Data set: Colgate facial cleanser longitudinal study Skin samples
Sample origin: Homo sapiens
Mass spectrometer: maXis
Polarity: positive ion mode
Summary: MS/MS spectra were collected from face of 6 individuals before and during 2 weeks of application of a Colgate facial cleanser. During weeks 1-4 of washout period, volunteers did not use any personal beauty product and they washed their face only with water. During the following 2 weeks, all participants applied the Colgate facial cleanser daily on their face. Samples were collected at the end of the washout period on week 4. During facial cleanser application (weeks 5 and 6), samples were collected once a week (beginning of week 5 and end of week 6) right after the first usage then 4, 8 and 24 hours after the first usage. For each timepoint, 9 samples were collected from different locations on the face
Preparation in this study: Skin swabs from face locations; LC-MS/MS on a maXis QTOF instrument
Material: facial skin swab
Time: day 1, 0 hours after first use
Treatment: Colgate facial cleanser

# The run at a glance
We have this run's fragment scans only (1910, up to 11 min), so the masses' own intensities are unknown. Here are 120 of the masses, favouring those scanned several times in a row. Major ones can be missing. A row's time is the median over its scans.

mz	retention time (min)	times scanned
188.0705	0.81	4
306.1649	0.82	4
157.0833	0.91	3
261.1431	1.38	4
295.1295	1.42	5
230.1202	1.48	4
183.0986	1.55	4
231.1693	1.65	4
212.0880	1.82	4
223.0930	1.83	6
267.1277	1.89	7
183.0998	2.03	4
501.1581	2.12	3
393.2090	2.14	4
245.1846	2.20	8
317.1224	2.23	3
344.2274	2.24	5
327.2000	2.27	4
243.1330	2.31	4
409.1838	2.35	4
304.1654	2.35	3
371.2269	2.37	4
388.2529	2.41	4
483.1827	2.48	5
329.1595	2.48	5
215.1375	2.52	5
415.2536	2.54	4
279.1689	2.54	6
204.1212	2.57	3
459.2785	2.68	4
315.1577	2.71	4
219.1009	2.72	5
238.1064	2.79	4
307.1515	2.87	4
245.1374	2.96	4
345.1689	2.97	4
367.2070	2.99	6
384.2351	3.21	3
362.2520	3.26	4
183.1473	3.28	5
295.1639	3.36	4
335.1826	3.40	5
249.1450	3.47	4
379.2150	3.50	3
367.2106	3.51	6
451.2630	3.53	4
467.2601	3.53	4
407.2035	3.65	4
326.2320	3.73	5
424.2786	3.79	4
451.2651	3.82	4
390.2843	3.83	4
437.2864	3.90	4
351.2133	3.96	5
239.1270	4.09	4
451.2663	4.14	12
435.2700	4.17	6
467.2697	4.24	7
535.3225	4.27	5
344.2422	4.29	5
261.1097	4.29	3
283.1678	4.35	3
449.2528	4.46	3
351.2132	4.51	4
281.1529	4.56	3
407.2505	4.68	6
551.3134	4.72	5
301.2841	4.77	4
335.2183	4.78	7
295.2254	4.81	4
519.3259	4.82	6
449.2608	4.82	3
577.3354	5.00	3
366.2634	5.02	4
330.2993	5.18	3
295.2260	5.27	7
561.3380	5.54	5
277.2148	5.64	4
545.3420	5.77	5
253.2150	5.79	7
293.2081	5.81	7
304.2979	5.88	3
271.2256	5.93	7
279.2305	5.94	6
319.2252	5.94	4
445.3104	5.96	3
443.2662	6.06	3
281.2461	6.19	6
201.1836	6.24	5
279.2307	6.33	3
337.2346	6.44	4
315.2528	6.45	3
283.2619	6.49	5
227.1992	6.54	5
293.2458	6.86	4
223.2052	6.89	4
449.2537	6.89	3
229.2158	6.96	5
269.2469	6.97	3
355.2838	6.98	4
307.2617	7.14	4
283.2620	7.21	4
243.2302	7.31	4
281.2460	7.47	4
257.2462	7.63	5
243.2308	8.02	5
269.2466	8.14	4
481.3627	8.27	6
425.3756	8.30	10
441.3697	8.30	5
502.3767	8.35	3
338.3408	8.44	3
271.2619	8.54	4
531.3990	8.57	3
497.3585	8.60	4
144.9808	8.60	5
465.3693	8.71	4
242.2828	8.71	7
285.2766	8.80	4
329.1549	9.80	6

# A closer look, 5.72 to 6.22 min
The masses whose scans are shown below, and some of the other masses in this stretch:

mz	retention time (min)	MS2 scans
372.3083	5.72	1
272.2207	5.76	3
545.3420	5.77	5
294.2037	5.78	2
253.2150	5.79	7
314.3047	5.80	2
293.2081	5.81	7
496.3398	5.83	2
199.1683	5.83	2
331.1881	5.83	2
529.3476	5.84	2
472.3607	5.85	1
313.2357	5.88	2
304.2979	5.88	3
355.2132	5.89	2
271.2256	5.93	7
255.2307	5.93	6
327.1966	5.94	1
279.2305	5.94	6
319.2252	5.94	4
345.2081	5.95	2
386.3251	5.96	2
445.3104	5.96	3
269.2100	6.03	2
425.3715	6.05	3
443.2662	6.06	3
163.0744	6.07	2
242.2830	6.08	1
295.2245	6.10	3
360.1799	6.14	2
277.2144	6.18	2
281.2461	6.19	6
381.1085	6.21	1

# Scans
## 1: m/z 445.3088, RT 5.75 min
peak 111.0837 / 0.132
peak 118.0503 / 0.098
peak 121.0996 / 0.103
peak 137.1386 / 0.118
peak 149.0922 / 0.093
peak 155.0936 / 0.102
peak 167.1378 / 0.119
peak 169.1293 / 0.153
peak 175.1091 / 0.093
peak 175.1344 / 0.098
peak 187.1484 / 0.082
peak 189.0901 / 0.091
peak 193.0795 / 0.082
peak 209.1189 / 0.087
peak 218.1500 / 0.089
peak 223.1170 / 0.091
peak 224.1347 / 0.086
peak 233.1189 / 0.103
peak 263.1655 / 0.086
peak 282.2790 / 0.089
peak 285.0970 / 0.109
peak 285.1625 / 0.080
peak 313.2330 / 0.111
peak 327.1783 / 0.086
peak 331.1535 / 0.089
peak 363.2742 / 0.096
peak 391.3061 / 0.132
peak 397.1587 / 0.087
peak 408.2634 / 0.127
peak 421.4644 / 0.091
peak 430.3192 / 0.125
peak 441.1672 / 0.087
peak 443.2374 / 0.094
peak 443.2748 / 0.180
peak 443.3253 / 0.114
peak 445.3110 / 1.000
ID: Tentative composition C22H46NaO7+. Another ion of the same compound would help confirm this.

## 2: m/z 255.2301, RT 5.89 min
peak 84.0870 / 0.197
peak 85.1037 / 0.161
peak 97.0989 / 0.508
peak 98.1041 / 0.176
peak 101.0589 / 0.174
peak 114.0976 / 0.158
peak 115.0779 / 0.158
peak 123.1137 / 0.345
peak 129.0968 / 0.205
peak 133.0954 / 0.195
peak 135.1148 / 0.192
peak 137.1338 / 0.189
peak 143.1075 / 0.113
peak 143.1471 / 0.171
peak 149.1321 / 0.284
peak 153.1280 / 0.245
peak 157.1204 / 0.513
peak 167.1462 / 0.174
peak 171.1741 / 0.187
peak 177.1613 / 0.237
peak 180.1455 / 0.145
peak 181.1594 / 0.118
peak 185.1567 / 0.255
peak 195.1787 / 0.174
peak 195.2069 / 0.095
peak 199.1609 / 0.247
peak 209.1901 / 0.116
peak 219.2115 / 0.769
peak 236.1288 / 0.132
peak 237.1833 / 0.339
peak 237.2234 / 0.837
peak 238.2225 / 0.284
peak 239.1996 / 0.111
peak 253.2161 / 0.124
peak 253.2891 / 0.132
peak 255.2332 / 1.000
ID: Ion formula C16H31O2+; adduct and structure open. Much of the strong signal is not assigned to this ion.

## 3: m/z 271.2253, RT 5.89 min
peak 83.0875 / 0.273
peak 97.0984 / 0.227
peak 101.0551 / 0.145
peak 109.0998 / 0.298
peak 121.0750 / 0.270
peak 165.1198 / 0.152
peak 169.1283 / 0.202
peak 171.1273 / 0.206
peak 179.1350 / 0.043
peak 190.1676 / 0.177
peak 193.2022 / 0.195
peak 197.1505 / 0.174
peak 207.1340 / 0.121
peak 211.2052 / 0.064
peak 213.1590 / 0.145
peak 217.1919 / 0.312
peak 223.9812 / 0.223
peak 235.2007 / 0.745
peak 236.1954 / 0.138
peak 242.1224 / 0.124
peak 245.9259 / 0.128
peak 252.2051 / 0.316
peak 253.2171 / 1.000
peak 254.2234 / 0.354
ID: Tentative composition C16H31O3+.

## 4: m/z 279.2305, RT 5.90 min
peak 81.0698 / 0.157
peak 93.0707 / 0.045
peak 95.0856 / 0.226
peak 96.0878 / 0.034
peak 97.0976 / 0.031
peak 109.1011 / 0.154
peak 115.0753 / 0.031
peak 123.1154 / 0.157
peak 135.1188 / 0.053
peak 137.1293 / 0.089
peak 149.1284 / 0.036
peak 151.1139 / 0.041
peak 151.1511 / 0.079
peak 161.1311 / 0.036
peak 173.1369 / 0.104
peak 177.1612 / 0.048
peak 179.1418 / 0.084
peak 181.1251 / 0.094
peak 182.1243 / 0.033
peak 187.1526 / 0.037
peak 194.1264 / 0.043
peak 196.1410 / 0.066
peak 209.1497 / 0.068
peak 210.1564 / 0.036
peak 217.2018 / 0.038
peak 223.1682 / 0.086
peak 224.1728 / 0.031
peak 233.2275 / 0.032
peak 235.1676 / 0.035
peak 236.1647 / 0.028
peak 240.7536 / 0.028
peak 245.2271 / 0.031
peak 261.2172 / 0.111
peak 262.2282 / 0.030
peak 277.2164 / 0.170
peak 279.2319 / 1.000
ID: Ion formula C18H31O2+; adduct and structure open. This scan alone may not settle the call.

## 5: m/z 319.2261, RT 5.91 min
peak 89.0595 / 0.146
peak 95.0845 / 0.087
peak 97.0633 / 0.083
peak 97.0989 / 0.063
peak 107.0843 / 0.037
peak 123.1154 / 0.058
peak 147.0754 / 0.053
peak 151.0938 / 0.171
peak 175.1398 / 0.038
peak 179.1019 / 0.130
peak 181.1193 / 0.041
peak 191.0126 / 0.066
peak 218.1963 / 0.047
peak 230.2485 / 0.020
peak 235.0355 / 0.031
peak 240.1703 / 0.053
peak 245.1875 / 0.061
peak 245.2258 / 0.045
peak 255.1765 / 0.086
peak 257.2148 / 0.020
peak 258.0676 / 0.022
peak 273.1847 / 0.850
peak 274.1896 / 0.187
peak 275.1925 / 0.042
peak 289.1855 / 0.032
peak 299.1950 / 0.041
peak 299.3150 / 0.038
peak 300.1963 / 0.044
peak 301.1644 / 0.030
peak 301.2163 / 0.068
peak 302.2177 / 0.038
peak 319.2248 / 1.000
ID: Ion C20H31O3+, likely [M+H]+ of C20H30O3; structure open.
Candidates for C20H30O3 [M+H]+, with the chance of each: ethyl 8-(4-tert-butylphenyl)-8-oxooctanoate, CCOC(=O)CCCCCCC(=O)c1ccc(C(C)(C)C)cc1: 0.14 | ethyl 7-oxo-7-(4-pentylphenyl)heptanoate, CCCCCc1ccc(C(=O)CCCCCC(=O)OCC)cc1: 0.08 | other: 0.78
Peak assignments: m/z 319.2248 C20H31O3+ precursor | m/z 301.2163 C20H29O2+ (H2O lost) | m/z 273.1847 C18H25O2+ (C2H6O lost) | m/z 245.2258 C18H29+ (C2H2O3 lost) | m/z 123.1154 C9H15+ | m/z 107.0843 C8H11+ | m/z 95.0845 C7H11+

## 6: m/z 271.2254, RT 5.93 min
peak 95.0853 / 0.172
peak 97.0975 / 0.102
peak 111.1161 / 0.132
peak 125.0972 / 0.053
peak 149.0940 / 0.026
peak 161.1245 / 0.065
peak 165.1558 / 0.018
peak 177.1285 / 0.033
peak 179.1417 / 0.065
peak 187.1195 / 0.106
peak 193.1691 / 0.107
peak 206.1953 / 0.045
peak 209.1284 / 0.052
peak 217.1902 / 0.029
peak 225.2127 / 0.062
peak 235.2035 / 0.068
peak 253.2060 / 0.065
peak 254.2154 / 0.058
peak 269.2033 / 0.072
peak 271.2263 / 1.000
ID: Tentative composition C16H31O3+. This scan alone may not settle the call.

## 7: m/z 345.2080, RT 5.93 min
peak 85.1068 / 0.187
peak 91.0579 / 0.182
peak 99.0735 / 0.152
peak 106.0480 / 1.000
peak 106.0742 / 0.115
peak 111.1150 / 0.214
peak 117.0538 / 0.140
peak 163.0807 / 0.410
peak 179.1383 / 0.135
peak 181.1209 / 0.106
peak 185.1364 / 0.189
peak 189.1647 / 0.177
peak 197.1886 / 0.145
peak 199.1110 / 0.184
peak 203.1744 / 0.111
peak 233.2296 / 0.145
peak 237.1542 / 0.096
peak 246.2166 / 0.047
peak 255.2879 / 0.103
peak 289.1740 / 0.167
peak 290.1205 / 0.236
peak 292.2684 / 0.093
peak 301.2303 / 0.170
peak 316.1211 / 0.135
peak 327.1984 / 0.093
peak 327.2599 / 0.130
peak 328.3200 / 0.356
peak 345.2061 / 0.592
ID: Tentative composition C21H29O4+. This scan alone may not settle the call. Much of the strong signal is not assigned to this ion.

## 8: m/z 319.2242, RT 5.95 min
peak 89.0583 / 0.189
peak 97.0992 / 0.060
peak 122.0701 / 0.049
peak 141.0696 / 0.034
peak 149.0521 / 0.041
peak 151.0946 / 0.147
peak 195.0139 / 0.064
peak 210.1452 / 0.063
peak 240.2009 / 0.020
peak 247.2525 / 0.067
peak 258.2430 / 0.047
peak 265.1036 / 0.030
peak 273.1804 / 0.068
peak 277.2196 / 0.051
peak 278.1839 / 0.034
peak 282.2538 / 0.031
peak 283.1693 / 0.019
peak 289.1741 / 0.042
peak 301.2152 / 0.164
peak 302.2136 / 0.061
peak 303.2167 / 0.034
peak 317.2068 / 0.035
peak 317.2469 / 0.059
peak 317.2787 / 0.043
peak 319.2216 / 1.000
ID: Mass differences fit H2O to 301.2152. By mass alone: 89.0583 C4H9O2+. Commonly read as 89.0583 (polyethylene glycol unit), though other structures fit.

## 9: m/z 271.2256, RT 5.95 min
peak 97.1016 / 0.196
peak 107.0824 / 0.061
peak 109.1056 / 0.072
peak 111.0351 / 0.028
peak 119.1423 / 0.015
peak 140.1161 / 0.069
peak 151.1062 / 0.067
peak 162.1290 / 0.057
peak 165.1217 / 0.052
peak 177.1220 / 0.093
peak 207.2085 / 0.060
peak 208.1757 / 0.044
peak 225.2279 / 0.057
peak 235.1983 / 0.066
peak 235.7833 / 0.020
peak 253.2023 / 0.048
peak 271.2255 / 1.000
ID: Tentative composition C16H31O3+. This scan alone may not settle the call.

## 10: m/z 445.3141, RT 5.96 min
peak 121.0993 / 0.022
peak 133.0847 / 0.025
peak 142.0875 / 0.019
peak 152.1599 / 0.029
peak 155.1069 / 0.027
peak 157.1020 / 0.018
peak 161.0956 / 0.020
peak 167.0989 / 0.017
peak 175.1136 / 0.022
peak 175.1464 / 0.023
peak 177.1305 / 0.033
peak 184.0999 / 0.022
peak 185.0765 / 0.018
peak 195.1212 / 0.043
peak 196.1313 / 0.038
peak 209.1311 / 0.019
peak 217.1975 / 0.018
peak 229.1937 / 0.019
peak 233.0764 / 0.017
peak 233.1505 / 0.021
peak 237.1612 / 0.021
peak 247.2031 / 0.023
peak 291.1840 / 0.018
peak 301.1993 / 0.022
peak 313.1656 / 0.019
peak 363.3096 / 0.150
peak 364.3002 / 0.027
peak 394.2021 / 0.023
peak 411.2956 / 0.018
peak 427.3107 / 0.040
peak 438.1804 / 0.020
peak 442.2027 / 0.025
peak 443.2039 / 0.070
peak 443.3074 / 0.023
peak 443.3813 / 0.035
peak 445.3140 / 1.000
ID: Tentative composition C22H46NaO7+. Another ion of the same compound would help confirm this.

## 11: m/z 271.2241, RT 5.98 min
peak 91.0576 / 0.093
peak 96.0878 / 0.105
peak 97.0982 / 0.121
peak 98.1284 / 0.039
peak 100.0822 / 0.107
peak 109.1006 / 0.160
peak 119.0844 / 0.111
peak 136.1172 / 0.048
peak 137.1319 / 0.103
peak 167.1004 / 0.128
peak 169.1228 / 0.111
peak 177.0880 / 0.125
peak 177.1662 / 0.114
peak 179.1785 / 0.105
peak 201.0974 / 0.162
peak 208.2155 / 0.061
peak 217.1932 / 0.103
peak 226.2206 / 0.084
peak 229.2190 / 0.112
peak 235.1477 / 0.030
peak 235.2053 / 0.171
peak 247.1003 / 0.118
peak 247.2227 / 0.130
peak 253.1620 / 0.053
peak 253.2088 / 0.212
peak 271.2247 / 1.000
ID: Tentative composition C16H31O3+. This scan alone may not settle the call.

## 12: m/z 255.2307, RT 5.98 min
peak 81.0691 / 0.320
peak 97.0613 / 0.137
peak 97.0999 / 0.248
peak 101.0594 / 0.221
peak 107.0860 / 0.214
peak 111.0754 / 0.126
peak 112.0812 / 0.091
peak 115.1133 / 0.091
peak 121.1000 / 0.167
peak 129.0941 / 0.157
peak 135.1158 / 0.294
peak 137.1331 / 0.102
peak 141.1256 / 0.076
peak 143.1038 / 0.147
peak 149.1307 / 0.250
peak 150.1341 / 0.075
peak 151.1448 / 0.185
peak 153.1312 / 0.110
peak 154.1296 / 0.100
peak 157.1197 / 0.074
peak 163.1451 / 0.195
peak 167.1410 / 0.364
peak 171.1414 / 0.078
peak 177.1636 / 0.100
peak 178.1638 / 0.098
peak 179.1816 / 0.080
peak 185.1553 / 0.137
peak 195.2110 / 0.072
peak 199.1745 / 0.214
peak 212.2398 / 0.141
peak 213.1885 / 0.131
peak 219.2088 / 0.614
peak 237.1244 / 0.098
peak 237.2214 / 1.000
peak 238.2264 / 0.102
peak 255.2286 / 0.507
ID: Mass differences fit H2O to 237.2214, 2 H2O to 219.2088. By mass alone: 137.1331 C10H17+, 97.0999 C7H13+.

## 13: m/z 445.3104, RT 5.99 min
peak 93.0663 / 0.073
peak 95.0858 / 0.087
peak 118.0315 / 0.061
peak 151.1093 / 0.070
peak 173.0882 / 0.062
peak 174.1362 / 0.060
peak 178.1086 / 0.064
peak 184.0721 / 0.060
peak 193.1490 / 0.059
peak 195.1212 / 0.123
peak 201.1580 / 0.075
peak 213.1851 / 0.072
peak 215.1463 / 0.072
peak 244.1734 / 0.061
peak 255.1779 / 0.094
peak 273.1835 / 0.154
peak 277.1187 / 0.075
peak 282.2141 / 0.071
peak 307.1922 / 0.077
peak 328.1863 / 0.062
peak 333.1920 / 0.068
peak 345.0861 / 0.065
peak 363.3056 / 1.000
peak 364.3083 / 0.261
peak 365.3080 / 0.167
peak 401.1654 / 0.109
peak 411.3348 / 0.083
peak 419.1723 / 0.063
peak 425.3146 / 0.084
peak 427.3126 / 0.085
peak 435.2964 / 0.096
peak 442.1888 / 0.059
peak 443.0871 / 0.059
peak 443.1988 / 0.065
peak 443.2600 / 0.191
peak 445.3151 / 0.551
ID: Tentative composition C22H46NaO7+. Another ion of the same compound would help confirm this.

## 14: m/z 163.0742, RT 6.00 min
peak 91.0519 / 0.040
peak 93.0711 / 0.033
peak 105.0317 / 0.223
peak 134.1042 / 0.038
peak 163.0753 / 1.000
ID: Ion formula C10H11O2+; adduct and structure open. This scan alone may not settle the call.

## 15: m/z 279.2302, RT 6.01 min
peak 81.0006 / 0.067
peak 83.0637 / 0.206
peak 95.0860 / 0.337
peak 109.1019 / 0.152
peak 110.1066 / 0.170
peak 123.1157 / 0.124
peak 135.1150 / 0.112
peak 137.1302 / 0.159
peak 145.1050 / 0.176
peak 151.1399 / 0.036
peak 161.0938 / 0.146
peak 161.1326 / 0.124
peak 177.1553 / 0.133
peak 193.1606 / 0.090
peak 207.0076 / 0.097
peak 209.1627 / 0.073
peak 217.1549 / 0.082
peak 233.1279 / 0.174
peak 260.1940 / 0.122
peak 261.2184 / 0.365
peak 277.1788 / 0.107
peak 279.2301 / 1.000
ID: Ion C18H31O2+, likely [M+H]+ of C18H30O2; structure open.

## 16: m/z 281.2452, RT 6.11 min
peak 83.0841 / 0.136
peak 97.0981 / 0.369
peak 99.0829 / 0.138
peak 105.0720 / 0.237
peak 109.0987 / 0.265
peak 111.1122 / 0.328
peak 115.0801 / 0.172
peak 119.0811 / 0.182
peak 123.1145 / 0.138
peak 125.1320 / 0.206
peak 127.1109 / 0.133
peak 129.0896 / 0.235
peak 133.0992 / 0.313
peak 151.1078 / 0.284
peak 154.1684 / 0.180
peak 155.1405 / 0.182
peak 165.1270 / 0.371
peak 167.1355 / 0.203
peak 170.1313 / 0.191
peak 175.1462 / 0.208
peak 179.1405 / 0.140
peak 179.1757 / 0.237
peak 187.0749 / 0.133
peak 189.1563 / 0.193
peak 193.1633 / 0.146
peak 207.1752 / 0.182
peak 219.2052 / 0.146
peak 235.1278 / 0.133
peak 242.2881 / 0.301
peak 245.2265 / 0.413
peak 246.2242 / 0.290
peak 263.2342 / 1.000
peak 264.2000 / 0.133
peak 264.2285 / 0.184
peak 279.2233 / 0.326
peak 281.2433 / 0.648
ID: Mass differences fit H2O to 263.2342. By mass alone: 125.1320 C9H17+, 83.0841 C6H11+.

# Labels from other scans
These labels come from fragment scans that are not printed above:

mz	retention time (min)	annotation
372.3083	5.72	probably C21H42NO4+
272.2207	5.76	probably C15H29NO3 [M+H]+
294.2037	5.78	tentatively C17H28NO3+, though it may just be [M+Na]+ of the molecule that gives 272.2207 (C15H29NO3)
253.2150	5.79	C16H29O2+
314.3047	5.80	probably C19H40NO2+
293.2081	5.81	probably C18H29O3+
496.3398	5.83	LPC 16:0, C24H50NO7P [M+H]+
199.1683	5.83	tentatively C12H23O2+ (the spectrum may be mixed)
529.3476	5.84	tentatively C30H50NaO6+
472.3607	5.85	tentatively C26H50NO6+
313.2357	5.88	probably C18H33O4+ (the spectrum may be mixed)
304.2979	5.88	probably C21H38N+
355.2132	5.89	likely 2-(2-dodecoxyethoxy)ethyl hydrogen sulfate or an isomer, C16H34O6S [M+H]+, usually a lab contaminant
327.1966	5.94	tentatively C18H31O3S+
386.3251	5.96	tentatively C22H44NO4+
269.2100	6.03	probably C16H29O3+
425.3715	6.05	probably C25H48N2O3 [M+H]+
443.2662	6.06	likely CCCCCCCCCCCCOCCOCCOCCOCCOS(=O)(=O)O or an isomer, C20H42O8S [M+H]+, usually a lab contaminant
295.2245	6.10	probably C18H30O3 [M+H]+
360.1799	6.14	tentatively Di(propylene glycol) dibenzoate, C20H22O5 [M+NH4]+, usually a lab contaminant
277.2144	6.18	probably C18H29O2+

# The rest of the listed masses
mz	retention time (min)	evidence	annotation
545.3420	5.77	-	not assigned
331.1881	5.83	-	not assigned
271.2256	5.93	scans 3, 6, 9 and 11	tentatively C16H31O3+
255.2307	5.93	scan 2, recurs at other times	probably C16H31O2+ (the spectrum may be mixed) (perhaps background, or a peak's tail)
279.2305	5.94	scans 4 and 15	probably C18H30O2 [M+H]+
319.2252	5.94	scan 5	probably C20H30O3 [M+H]+
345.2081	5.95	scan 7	tentatively C21H29O4+ (the spectrum may be mixed)
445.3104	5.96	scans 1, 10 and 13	tentatively C22H46NaO7+
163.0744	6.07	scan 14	probably C10H11O2+
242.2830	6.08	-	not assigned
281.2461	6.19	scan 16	not assigned
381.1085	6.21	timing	probably [M+K]+ of the molecule that gives 360.1799 (tentatively Di(propylene glycol) dibenzoate), usually a lab contaminant

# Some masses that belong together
- At 6.14 min, 2 masses probably come from one molecule, tentatively Di(propylene glycol) dibenzoate (C20H22O5), usually a lab contaminant: 360.1799 [M+NH4]+ and 381.1085 [M+K]+.